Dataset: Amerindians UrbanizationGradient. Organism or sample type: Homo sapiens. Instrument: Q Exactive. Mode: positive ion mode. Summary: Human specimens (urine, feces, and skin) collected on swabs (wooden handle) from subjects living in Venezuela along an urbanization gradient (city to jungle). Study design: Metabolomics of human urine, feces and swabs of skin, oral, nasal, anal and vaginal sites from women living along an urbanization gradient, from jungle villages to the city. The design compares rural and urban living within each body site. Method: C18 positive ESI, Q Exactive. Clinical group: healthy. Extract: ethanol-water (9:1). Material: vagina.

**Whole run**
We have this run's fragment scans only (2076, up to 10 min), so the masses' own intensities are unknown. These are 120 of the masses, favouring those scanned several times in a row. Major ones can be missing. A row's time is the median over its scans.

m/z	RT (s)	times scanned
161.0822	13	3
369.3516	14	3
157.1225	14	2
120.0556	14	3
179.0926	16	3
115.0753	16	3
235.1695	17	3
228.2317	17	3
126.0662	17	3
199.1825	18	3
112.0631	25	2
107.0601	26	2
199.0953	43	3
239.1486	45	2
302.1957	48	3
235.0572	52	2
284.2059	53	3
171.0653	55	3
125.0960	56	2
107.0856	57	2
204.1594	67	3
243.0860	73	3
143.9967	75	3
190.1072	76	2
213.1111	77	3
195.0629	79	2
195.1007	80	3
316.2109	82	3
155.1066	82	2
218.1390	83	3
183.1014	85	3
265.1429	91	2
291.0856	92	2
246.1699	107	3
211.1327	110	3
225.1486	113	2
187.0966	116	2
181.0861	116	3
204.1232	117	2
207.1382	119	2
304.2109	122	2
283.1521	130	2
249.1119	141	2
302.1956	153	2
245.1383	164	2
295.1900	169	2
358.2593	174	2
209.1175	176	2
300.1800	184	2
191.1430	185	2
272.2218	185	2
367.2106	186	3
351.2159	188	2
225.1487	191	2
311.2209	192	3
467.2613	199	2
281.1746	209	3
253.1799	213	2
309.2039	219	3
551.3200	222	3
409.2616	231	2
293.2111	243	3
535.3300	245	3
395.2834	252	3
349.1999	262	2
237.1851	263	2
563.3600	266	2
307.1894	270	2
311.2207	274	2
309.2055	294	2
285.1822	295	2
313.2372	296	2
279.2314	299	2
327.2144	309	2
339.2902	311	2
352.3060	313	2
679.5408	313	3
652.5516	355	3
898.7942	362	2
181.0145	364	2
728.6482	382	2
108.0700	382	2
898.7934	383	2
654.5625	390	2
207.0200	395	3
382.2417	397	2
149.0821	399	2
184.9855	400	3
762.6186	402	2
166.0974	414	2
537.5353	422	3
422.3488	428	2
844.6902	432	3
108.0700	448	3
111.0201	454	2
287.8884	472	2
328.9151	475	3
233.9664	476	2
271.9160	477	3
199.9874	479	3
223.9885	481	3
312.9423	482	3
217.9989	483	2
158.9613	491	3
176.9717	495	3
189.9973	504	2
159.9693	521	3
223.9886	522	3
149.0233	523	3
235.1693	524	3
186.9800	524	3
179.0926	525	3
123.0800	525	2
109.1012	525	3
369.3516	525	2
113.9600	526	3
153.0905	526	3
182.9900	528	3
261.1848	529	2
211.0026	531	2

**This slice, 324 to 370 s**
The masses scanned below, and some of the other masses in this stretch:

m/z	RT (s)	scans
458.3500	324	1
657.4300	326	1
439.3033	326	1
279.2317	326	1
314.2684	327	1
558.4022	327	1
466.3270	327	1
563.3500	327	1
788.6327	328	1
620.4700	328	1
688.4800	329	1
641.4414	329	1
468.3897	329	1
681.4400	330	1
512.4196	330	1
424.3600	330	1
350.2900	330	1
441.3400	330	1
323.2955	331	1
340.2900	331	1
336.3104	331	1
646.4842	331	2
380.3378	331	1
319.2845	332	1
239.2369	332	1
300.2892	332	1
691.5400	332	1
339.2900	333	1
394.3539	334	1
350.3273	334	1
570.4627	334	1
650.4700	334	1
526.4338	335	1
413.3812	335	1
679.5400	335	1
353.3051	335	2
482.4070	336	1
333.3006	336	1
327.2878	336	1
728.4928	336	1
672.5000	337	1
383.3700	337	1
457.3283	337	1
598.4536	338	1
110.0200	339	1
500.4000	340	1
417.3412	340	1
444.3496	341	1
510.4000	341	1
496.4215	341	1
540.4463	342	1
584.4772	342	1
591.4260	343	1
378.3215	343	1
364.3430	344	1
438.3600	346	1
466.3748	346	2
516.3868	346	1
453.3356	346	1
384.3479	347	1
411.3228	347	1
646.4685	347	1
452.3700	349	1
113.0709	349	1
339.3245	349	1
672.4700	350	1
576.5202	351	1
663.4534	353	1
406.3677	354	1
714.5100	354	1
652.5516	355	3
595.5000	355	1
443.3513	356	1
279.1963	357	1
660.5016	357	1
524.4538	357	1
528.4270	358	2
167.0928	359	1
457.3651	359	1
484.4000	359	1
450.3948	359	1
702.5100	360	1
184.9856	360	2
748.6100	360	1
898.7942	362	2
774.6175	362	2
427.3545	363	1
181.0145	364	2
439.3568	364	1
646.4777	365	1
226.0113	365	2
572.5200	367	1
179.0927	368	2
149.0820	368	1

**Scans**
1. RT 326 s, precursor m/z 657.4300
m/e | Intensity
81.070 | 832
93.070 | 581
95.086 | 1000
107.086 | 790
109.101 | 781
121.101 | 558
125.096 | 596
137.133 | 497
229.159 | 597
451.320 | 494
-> Fragments with one fitting formula: 137.133 C10H17+, 109.101 C8H13+, 107.086 C8H11+, 95.086 C7H11+, 93.070 C7H9+, 81.070 C6H9+. Formula: undetermined. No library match.

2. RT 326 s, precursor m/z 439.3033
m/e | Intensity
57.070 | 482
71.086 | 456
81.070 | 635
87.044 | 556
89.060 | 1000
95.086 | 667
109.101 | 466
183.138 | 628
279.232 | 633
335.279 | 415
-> Fragments with one fitting formula: 109.101 C8H13+, 95.086 C7H11+, 89.060 C4H9O2+, 87.044 C4H7O2+, 81.070 C6H9+, 71.086 C5H11+, 57.070 C4H9+. Possible markers: 89.060 (polyethylene glycol unit). Ranked ion formulas (unconfirmed): C25H43O6+ 0.31. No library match.

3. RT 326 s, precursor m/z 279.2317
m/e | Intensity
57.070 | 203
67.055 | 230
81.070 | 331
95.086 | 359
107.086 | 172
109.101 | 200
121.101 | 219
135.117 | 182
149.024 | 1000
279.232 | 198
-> Composition C18H31O2+; not identified further. Confidence 1.00. Likely class: Fatty Acyls.
Annotated peaks: m/z 279.232 C18H31O2+ precursor | m/z 135.117 C10H15+ | m/z 109.101 C8H13+ | m/z 107.086 C8H11+ | m/z 95.086 C7H11+ | m/z 81.070 C6H9+ | m/z 67.055 C5H7+ | m/z 57.070 C4H9+

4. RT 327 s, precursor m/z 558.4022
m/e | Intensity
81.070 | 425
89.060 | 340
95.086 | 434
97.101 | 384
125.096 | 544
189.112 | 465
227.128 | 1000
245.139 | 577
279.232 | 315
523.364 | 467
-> Tentative composition C30H56NO8+.
Annotated peaks: m/z 523.364 C30H51O7+ loss of H2O + NH3 | m/z 279.232 C18H31O2+ | m/z 245.139 C12H21O5+ | m/z 227.128 C12H19O4+ | m/z 189.112 C9H17O4+ | m/z 97.101 C7H13+ | m/z 95.086 C7H11+ | m/z 81.070 C6H9+

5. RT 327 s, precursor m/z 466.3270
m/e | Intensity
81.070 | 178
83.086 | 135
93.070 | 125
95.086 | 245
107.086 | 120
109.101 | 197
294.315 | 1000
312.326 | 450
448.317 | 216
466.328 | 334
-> Ion C23H49NO6P+, likely [M+H]+ of C23H48NO6P; structure open. This scan alone may not settle the call. Confidence 0.72.
Annotated peaks: m/z 466.328 C23H49NO6P+ precursor | m/z 448.317 C23H47NO5P+ loss of H2O | m/z 312.326 C20H42NO+ | m/z 294.315 C20H40N+ | m/z 109.101 C8H13+ | m/z 107.086 C8H11+ | m/z 95.086 C7H11+ | m/z 93.070 C7H9+ | m/z 83.086 C6H11+ | m/z 81.070 C6H9+

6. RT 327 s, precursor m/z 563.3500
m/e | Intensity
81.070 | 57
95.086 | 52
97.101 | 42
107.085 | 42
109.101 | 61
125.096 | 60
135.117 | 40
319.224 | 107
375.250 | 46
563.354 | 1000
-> Fragments with one fitting formula: 135.117 C10H15+, 109.101 C8H13+, 107.085 C8H11+, 97.101 C7H13+, 95.086 C7H11+, 81.070 C6H9+. Formula: undetermined. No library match.

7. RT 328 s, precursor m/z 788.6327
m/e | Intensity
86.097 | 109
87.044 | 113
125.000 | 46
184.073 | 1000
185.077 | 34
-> Fragments with one fitting formula: 87.044 C4H7O2+, 86.097 C5H12N+. Formula: undetermined. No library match.

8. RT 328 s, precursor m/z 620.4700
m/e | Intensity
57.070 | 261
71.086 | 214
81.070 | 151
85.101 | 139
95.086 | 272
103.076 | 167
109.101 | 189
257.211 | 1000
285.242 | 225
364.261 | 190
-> Tentative composition C33H66NO9+. The call may need more than this one scan. Confidence 0.55.
Annotated peaks: m/z 285.242 C17H33O3+ | m/z 257.211 C15H29O3+ | m/z 109.101 C8H13+ | m/z 103.076 C5H11O2+ | m/z 95.086 C7H11+ | m/z 85.101 C6H13+ | m/z 81.070 C6H9+ | m/z 71.086 C5H11+ | m/z 57.070 C4H9+

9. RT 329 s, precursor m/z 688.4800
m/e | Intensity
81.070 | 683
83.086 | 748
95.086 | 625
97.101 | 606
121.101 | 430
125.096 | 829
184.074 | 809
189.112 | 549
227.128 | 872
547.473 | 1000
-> Fragments with one fitting formula: 97.101 C7H13+, 95.086 C7H11+, 83.086 C6H11+, 81.070 C6H9+. Ranked ion formulas (unconfirmed): C40H66NO8+ 0.21. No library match.

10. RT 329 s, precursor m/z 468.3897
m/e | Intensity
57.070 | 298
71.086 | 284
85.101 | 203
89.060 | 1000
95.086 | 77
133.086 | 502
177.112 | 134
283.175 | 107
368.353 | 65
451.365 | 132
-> [M+NH4]+ of C24H50O7; a weak lead is Hexaethylene glycol monododecyl ether, CCCCCCCCCCCCOCCOCCOCCOCCOCCOCCO or something close to it. Confidence 0.56. Likely class: Organooxygen compounds.
Annotated peaks: m/z 451.365 C24H51O7+ loss of NH3 | m/z 368.353 C23H46NO2+ | m/z 283.175 C12H27O7+ | m/z 95.086 C7H11+ | m/z 85.101 C6H13+ | m/z 71.086 C5H11+ | m/z 57.070 C4H9+

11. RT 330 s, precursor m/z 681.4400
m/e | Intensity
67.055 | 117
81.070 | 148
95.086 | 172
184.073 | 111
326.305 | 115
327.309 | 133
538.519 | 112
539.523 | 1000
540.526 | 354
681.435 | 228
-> Fragments with one fitting formula: 95.086 C7H11+, 81.070 C6H9+, 67.055 C5H7+. Formula: undetermined. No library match.

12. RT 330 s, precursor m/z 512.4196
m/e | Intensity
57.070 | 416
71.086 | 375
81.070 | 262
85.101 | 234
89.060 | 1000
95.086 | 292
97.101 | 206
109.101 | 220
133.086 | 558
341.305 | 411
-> Tentative composition C26H58NO8+. This scan alone may not settle the call. Confidence 0.74.
Candidates for C26H54O8 [M+NH4]+, with the chance of each: Dodecylheptaglycol, CCCCCCCCCCCCOCCOCCOCCOCCOCCOCCOCCO, p=25% | other, p=75%
Annotated peaks: m/z 109.101 C8H13+ | m/z 97.101 C7H13+ | m/z 95.086 C7H11+ | m/z 89.060 C4H9O2+ | m/z 85.101 C6H13+ | m/z 81.070 C6H9+ | m/z 71.086 C5H11+ | m/z 57.070 C4H9+

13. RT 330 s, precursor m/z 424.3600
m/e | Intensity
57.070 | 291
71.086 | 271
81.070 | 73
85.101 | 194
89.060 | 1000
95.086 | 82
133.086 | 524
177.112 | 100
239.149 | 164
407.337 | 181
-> [M+NH4]+ of C22H46O6; a weak lead is Laureth-5, CCCCCCCCCCCCOCCOCCOCCOCCOCCO or something close to it. Confidence 0.68. Likely class: Organooxygen compounds.
Annotated peaks: m/z 407.337 C22H47O6+ loss of NH3 | m/z 239.149 C10H23O6+ | m/z 95.086 C7H11+ | m/z 85.101 C6H13+ | m/z 81.070 C6H9+ | m/z 71.086 C5H11+ | m/z 57.070 C4H9+

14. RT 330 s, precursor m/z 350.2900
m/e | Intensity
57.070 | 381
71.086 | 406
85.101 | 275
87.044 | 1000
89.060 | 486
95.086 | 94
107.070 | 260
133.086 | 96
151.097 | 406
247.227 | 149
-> Ion C18H40NO5+, likely [M+NH4]+ of C18H36O5; structure open. Confidence 0.81.
Candidates for C18H36O5 [M+NH4]+, with the chance of each: 4-[2-(2-decoxyethoxy)ethoxy]butanoic acid, CCCCCCCCCCOCCOCCOCCCC(=O)O, p=20% | other, p=80%
Annotated peaks: m/z 247.227 C14H31O3+ | m/z 151.097 C6H15O4+ | m/z 107.070 C4H11O3+ | m/z 95.086 C7H11+ | m/z 87.044 C4H7O2+ | m/z 85.101 C6H13+ | m/z 71.086 C5H11+ | m/z 57.070 C4H9+

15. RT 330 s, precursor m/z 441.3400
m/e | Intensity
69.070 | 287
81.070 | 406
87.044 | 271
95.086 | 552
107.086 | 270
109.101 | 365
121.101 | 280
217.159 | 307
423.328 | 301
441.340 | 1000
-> Losses from the precursor: H2O to 423.328. Ranked ion formulas (unconfirmed): C26H49O3S+ 0.62. If C26H49O3S+: assigned product ions: 423.328 C26H47O2S+, 217.159 C15H21O+, 109.101 C8H13+, 107.086 C8H11+, 95.086 C7H11+, 87.044 C4H7O2+, 81.070 C6H9+, 69.070 C5H9+. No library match.

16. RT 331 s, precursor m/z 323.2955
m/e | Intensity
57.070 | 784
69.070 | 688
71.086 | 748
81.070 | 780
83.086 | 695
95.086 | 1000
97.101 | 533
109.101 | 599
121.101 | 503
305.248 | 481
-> Composition C21H39O2+; not identified further. Confidence 1.00. Likely class: Fatty Acyls.
Annotated peaks: m/z 109.101 C8H13+ | m/z 97.101 C7H13+ | m/z 95.086 C7H11+ | m/z 83.086 C6H11+ | m/z 81.070 C6H9+ | m/z 71.086 C5H11+ | m/z 69.070 C5H9+ | m/z 57.070 C4H9+

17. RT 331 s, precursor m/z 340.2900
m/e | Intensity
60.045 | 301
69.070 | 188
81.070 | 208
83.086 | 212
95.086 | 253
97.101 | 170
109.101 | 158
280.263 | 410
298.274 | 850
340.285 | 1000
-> Fragments with one fitting formula: 109.101 C8H13+, 97.101 C7H13+, 95.086 C7H11+, 83.086 C6H11+, 81.070 C6H9+, 69.070 C5H9+, 60.045 C2H6NO+. Formula: undetermined. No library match.

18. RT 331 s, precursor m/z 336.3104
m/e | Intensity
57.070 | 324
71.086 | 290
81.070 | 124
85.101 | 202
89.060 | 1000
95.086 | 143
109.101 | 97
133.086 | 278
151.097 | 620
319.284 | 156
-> Likely Triethylene Glycol Monododecyl Ether, CCCCCCCCCCCCOCCOCCOCCO or a close isomer (C18H38O4, [M+NH4]+). Confidence 0.77. Likely class: Organooxygen compounds.
Annotated peaks: m/z 319.284 C18H39O4+ loss of NH3 | m/z 151.097 C6H15O4+ | m/z 109.101 C8H13+ | m/z 95.086 C7H11+ | m/z 85.101 C6H13+ | m/z 81.070 C6H9+ | m/z 71.086 C5H11+ | m/z 57.070 C4H9+

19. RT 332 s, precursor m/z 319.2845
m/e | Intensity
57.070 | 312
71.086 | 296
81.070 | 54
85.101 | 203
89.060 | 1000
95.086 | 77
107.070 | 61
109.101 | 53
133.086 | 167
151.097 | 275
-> Elutes with scan 18, and together they fit one molecule, C18H38O4, as [M+NH4]+ there and [M+H]+ here. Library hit: Triethylene Glycol Monododecyl Ether; C18H38O4; [M+H]+; C(CCCCCCCCC)CCOCCOCCOCCO. Chain, branch and double-bond positions are not determined.
Annotated peaks: m/z 151.097 C6H15O4+ | m/z 107.070 C4H11O3+ | m/z 85.101 C6H13+ | m/z 71.086 C5H11+ | m/z 57.070 C4H9+

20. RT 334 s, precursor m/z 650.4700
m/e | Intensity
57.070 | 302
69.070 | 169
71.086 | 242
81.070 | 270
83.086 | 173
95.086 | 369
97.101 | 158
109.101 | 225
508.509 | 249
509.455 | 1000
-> Composition C34H69NO8P+; not identified further. Confidence 1.00. Likely class: Glycerophospholipids.
Annotated peaks: m/z 509.455 C32H61O4+ | m/z 508.509 C33H66NO2+ | m/z 109.101 C8H13+ | m/z 97.101 C7H13+ | m/z 95.086 C7H11+ | m/z 83.086 C6H11+ | m/z 81.070 C6H9+ | m/z 71.086 C5H11+ | m/z 69.070 C5H9+ | m/z 57.070 C4H9+

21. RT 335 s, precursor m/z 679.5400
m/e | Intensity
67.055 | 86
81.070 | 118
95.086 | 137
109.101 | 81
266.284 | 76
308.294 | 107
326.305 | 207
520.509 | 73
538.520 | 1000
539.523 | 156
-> [M+H]+ of PE-Cer 34:0;O3, C36H75N2O7P. Confidence 0.90.
Annotated peaks: m/z 538.520 C34H68NO3+ | m/z 520.509 C34H66NO2+ | m/z 326.305 C20H40NO2+ | m/z 308.294 C20H38NO+ | m/z 266.284 C18H36N+ | m/z 109.101 C8H13+ | m/z 95.086 C7H11+ | m/z 81.070 C6H9+ | m/z 67.055 C5H7+

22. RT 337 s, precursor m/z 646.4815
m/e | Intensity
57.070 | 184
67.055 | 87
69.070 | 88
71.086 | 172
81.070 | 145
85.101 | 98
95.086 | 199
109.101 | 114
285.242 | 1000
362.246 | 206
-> Tentatively the lipid PE O-30:2 (C35H68NO7P, [M+H]+). Confidence 0.58.
Annotated peaks: m/z 362.246 C18H37NO4P+ | m/z 285.242 C17H33O3+ | m/z 109.101 C8H13+ | m/z 95.086 C7H11+ | m/z 85.101 C6H13+ | m/z 81.070 C6H9+ | m/z 71.086 C5H11+ | m/z 69.070 C5H9+ | m/z 67.055 C5H7+ | m/z 57.070 C4H9+

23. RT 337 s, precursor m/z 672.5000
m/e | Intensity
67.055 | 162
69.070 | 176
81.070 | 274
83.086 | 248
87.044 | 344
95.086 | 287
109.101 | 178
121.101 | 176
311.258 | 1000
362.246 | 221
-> Ion C37H71NO7P+, likely [M+H]+ of C37H70NO7P; structure open. Confidence 0.91. Likely class: Glycerophospholipids.
Annotated peaks: m/z 311.258 C19H35O3+ | m/z 109.101 C8H13+ | m/z 95.086 C7H11+ | m/z 87.044 C4H7O2+ | m/z 83.086 C6H11+ | m/z 81.070 C6H9+ | m/z 69.070 C5H9+ | m/z 67.055 C5H7+

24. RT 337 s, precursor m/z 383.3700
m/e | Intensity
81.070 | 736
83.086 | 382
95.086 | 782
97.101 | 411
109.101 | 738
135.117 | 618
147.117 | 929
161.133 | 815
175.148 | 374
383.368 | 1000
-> Composition C28H47+; not identified further. Confidence 1.00. Likely class: Steroids and steroid derivatives.
Candidates, with the chance of each: Campesterol, CC(C)C(C)CCC(C)C1CCC2C3CC=C4CC(O)CCC4(C)C3CCC12C as [M+H-H2O]+, p=26% | 6alpha-hydroxycampestanol, CC(C)C(C)CCC(C)C1CCC2C3CC(O)C4CC(O)CCC4(C)C3CCC12C as [M+H-2H2O]+, p=4% | other, p=70%
Annotated peaks: m/z 383.368 C28H47+ precursor | m/z 175.148 C13H19+ | m/z 161.133 C12H17+ | m/z 147.117 C11H15+ | m/z 135.117 C10H15+ | m/z 109.101 C8H13+ | m/z 97.101 C7H13+ | m/z 95.086 C7H11+ | m/z 83.086 C6H11+ | m/z 81.070 C6H9+

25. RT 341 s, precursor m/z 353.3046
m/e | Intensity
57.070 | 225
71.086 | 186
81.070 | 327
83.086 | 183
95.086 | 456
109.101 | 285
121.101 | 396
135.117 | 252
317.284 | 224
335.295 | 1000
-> Composition C22H41O3+; not identified further. Confidence 0.99.
Annotated peaks: m/z 335.295 C22H39O2+ loss of H2O | m/z 317.284 C22H37O+ loss of 2 H2O | m/z 135.117 C10H15+ | m/z 109.101 C8H13+ | m/z 95.086 C7H11+ | m/z 83.086 C6H11+ | m/z 81.070 C6H9+ | m/z 71.086 C5H11+ | m/z 57.070 C4H9+

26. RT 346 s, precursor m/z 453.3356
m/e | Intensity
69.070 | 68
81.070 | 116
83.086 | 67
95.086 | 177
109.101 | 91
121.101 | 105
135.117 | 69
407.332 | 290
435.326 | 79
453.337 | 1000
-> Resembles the [M+H]+ spectrum of Ursolic acid (CC1CCC2(C(=O)O)CCC3(C)C(=CCC4C5(C)CCC(O)C(C)(C)C5CCC43C)C2C1C, m/z 457.3676); the precursor differs by -H4. That gives C30H44O3 ([M+H]+). The scaffold is a hypothesis.
Annotated peaks: m/z 453.337 C30H45O3+ precursor | m/z 435.326 C30H43O2+ loss of H2O | m/z 407.332 C29H43O+ loss of CH2O2 | m/z 135.117 C10H15+ | m/z 109.101 C8H13+ | m/z 95.086 C7H11+ | m/z 83.086 C6H11+ | m/z 81.070 C6H9+ | m/z 69.070 C5H9+

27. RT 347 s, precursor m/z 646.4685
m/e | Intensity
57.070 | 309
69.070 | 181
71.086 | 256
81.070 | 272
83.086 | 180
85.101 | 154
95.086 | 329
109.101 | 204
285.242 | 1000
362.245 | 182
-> Ranked ion formulas (unconfirmed): C38H64NO7+ 0.50. If C38H64NO7+: fragment formulas: 285.242 C17H33O3+, 109.101 C8H13+, 95.086 C7H11+, 85.101 C6H13+, 83.086 C6H11+, 81.070 C6H9+, 71.086 C5H11+, 69.070 C5H9+, 57.070 C4H9+. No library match.

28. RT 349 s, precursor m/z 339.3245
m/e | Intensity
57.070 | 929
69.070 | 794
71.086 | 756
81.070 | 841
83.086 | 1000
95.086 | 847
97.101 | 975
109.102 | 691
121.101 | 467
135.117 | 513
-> Composition C22H43O2+; not identified further. Confidence 1.00. Likely class: Fatty Acyls.
Annotated peaks: m/z 135.117 C10H15+ | m/z 109.102 C8H13+ | m/z 97.101 C7H13+ | m/z 95.086 C7H11+ | m/z 83.086 C6H11+ | m/z 81.070 C6H9+ | m/z 71.086 C5H11+ | m/z 69.070 C5H9+ | m/z 57.070 C4H9+

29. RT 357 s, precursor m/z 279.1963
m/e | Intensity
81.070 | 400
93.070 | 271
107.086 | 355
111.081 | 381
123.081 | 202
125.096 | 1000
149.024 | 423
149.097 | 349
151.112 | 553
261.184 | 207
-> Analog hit: FA 18:3;O | [M+H-H2O]+ | delta +1.9793 | +O -CH2. Ion formula C17H27O3+. Treat the relationship as a lead only.
Annotated peaks: m/z 261.184 C17H25O2+ loss of H2O | m/z 151.112 C10H15O+ | m/z 149.097 C10H13O+ | m/z 111.081 C7H11O+ | m/z 107.086 C8H11+ | m/z 93.070 C7H9+ | m/z 81.070 C6H9+

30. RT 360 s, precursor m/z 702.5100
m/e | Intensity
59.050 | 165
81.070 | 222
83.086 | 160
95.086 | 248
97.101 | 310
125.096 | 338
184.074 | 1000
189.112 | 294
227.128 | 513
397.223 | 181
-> Level 4: C38H73NO8P+.
Annotated peaks: m/z 227.128 C12H19O4+ | m/z 189.112 C9H17O4+ | m/z 184.074 C5H15NO4P+ | m/z 97.101 C7H13+ | m/z 95.086 C7H11+ | m/z 83.086 C6H11+ | m/z 81.070 C6H9+ | m/z 59.050 C3H7O+

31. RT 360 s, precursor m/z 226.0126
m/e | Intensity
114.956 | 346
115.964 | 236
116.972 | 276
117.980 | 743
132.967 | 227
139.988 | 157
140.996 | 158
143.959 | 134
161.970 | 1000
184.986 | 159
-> Reads as inorganic or metal-containing ion. Confidence 0.80.

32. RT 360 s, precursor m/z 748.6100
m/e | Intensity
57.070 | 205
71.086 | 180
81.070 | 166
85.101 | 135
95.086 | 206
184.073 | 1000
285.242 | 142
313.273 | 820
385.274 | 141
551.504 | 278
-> Fragments with one fitting formula: 95.086 C7H11+, 85.101 C6H13+, 81.070 C6H9+, 71.086 C5H11+, 57.070 C4H9+. Formula: undetermined. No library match.

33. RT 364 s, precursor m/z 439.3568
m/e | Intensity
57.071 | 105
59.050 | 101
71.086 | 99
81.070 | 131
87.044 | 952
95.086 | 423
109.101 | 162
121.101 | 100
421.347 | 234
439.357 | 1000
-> Composition C30H47O2+; not identified further. Confidence 1.00.
Annotated peaks: m/z 439.357 C30H47O2+ precursor | m/z 421.347 C30H45O+ loss of H2O | m/z 109.101 C8H13+ | m/z 95.086 C7H11+ | m/z 87.044 C4H7O2+ | m/z 81.070 C6H9+ | m/z 71.086 C5H11+ | m/z 59.050 C3H7O+ | m/z 57.071 C4H9+

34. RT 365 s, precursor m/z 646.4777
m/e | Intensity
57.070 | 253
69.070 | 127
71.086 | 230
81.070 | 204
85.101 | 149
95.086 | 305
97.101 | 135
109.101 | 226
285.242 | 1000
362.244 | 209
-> Tentatively the lipid PE O-30:2 (C35H68NO7P, [M+H]+). Confidence 0.57.
Annotated peaks: m/z 362.244 C18H37NO4P+ | m/z 285.242 C17H33O3+ | m/z 109.101 C8H13+ | m/z 97.101 C7H13+ | m/z 95.086 C7H11+ | m/z 85.101 C6H13+ | m/z 81.070 C6H9+ | m/z 71.086 C5H11+ | m/z 69.070 C5H9+ | m/z 57.070 C4H9+

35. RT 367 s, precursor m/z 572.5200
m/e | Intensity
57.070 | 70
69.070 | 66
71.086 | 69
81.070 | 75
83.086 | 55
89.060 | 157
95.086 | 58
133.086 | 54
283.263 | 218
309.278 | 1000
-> Fragments with one fitting formula: 95.086 C7H11+, 89.060 C4H9O2+, 83.086 C6H11+, 81.070 C6H9+, 71.086 C5H11+, 69.070 C5H9+, 57.070 C4H9+. Possible markers: 89.060 (polyethylene glycol unit). Formula: undetermined. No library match.

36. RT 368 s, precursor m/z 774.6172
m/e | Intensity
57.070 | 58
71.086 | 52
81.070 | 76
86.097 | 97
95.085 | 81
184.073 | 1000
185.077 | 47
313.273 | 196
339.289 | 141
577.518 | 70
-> Fragments with one fitting formula: 95.085 C7H11+, 86.097 C5H12N+, 81.070 C6H9+, 71.086 C5H11+, 57.070 C4H9+. Formula: undetermined. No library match.

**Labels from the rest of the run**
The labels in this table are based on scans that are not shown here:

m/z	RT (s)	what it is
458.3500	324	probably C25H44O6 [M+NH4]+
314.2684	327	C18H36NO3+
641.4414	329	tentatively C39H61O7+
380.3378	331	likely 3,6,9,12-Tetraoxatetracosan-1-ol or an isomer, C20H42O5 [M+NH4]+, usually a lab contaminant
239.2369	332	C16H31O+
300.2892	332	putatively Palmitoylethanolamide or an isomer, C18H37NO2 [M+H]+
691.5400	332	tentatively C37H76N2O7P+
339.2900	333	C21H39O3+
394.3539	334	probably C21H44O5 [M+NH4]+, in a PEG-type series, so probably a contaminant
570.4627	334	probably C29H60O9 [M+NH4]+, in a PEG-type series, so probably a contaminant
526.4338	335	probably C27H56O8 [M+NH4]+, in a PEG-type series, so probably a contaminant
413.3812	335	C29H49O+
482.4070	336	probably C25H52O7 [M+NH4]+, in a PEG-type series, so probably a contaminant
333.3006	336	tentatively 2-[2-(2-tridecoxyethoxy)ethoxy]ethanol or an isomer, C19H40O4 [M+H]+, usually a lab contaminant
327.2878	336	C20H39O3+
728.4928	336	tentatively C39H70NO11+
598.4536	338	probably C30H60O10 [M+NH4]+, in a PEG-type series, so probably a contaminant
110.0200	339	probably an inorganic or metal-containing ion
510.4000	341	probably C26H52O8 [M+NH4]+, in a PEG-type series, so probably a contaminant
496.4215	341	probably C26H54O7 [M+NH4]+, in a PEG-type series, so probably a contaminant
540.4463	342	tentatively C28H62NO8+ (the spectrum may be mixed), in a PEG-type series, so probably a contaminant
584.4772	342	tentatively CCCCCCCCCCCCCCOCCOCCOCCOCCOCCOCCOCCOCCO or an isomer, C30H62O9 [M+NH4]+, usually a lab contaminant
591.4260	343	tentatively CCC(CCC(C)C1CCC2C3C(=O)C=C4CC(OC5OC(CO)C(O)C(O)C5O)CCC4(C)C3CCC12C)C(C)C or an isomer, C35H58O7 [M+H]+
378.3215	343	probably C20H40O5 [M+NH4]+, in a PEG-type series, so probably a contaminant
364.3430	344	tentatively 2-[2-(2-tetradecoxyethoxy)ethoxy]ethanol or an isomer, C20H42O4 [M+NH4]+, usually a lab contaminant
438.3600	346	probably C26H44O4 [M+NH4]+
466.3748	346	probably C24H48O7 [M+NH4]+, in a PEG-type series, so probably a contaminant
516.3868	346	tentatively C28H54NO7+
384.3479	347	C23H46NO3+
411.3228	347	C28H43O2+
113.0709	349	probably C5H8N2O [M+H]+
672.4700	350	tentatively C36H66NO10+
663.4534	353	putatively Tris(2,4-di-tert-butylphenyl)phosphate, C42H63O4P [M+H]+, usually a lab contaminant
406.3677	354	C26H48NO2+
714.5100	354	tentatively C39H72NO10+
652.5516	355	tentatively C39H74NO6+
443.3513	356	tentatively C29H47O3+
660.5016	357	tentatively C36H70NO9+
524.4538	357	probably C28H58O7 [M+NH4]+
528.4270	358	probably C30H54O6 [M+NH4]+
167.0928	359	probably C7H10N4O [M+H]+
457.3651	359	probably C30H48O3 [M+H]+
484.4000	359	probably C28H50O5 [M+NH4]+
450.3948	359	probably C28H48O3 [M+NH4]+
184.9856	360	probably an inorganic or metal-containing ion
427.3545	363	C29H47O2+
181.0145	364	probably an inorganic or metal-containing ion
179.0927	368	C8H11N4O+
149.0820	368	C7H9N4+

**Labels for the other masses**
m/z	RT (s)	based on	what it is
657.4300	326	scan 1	not assigned
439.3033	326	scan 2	not assigned
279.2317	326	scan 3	C18H31O2+
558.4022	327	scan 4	tentatively C30H56NO8+
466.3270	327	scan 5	probably C23H48NO6P [M+H]+
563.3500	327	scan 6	not assigned
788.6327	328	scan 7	not assigned
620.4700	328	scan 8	tentatively C33H66NO9+
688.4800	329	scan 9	not assigned
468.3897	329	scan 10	tentatively Hexaethylene glycol monododecyl ether or an isomer, C24H50O7 [M+NH4]+, usually a lab contaminant
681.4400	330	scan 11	not assigned
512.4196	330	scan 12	tentatively C26H58NO8+
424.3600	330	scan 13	tentatively Laureth-5 or an isomer, C22H46O6 [M+NH4]+, usually a lab contaminant
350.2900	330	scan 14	probably C18H36O5 [M+NH4]+
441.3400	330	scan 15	not assigned
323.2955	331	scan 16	C21H39O2+
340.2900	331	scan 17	not assigned
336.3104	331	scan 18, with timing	probably [M+NH4]+ of the molecule that gives 319.2845 (putatively Triethylene Glycol Monododecyl Ether or an isomer), usually a lab contaminant
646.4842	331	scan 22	tentatively PE O-30:2, C35H68NO7P [M+H]+
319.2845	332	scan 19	putatively Triethylene Glycol Monododecyl Ether or an isomer, C18H38O4 [M+H]+, usually a lab contaminant
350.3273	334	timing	probably [M+NH4]+ of the molecule that gives 333.3006 (tentatively 2-[2-(2-tridecoxyethoxy)ethoxy]ethanol or an isomer), usually a lab contaminant
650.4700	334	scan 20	C34H69NO8P+
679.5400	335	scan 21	PE-Cer 34:0;O3, C36H75N2O7P [M+H]+
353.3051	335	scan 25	C22H41O3+
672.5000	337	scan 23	probably C37H70NO7P [M+H]+
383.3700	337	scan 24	C28H47+
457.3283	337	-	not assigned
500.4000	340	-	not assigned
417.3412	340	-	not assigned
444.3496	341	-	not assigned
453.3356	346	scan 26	probably C30H44O3 [M+H]+
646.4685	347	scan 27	not assigned
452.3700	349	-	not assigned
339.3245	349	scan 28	C22H43O2+
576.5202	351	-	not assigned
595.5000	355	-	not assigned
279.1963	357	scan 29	C17H27O3+
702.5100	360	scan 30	C38H73NO8P+
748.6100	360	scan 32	not assigned
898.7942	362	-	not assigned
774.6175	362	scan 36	not assigned
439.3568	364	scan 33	C30H47O2+
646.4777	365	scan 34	tentatively PE O-30:2, C35H68NO7P [M+H]+
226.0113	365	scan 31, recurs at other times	probably an inorganic or metal-containing ion (perhaps background, or a peak's tail)
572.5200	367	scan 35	not assigned

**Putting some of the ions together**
- At 332 s, 2 masses probably come from one molecule, putatively Triethylene Glycol Monododecyl Ether or an isomer (C18H38O4), usually a lab contaminant: 319.2845 [M+H]+ and 336.3104 [M+NH4]+.
- At 336 s, 2 masses probably come from one molecule, tentatively 2-[2-(2-tridecoxyethoxy)ethoxy]ethanol or an isomer (C19H40O4), usually a lab contaminant: 333.3006 [M+H]+ and 350.3273 [M+NH4]+.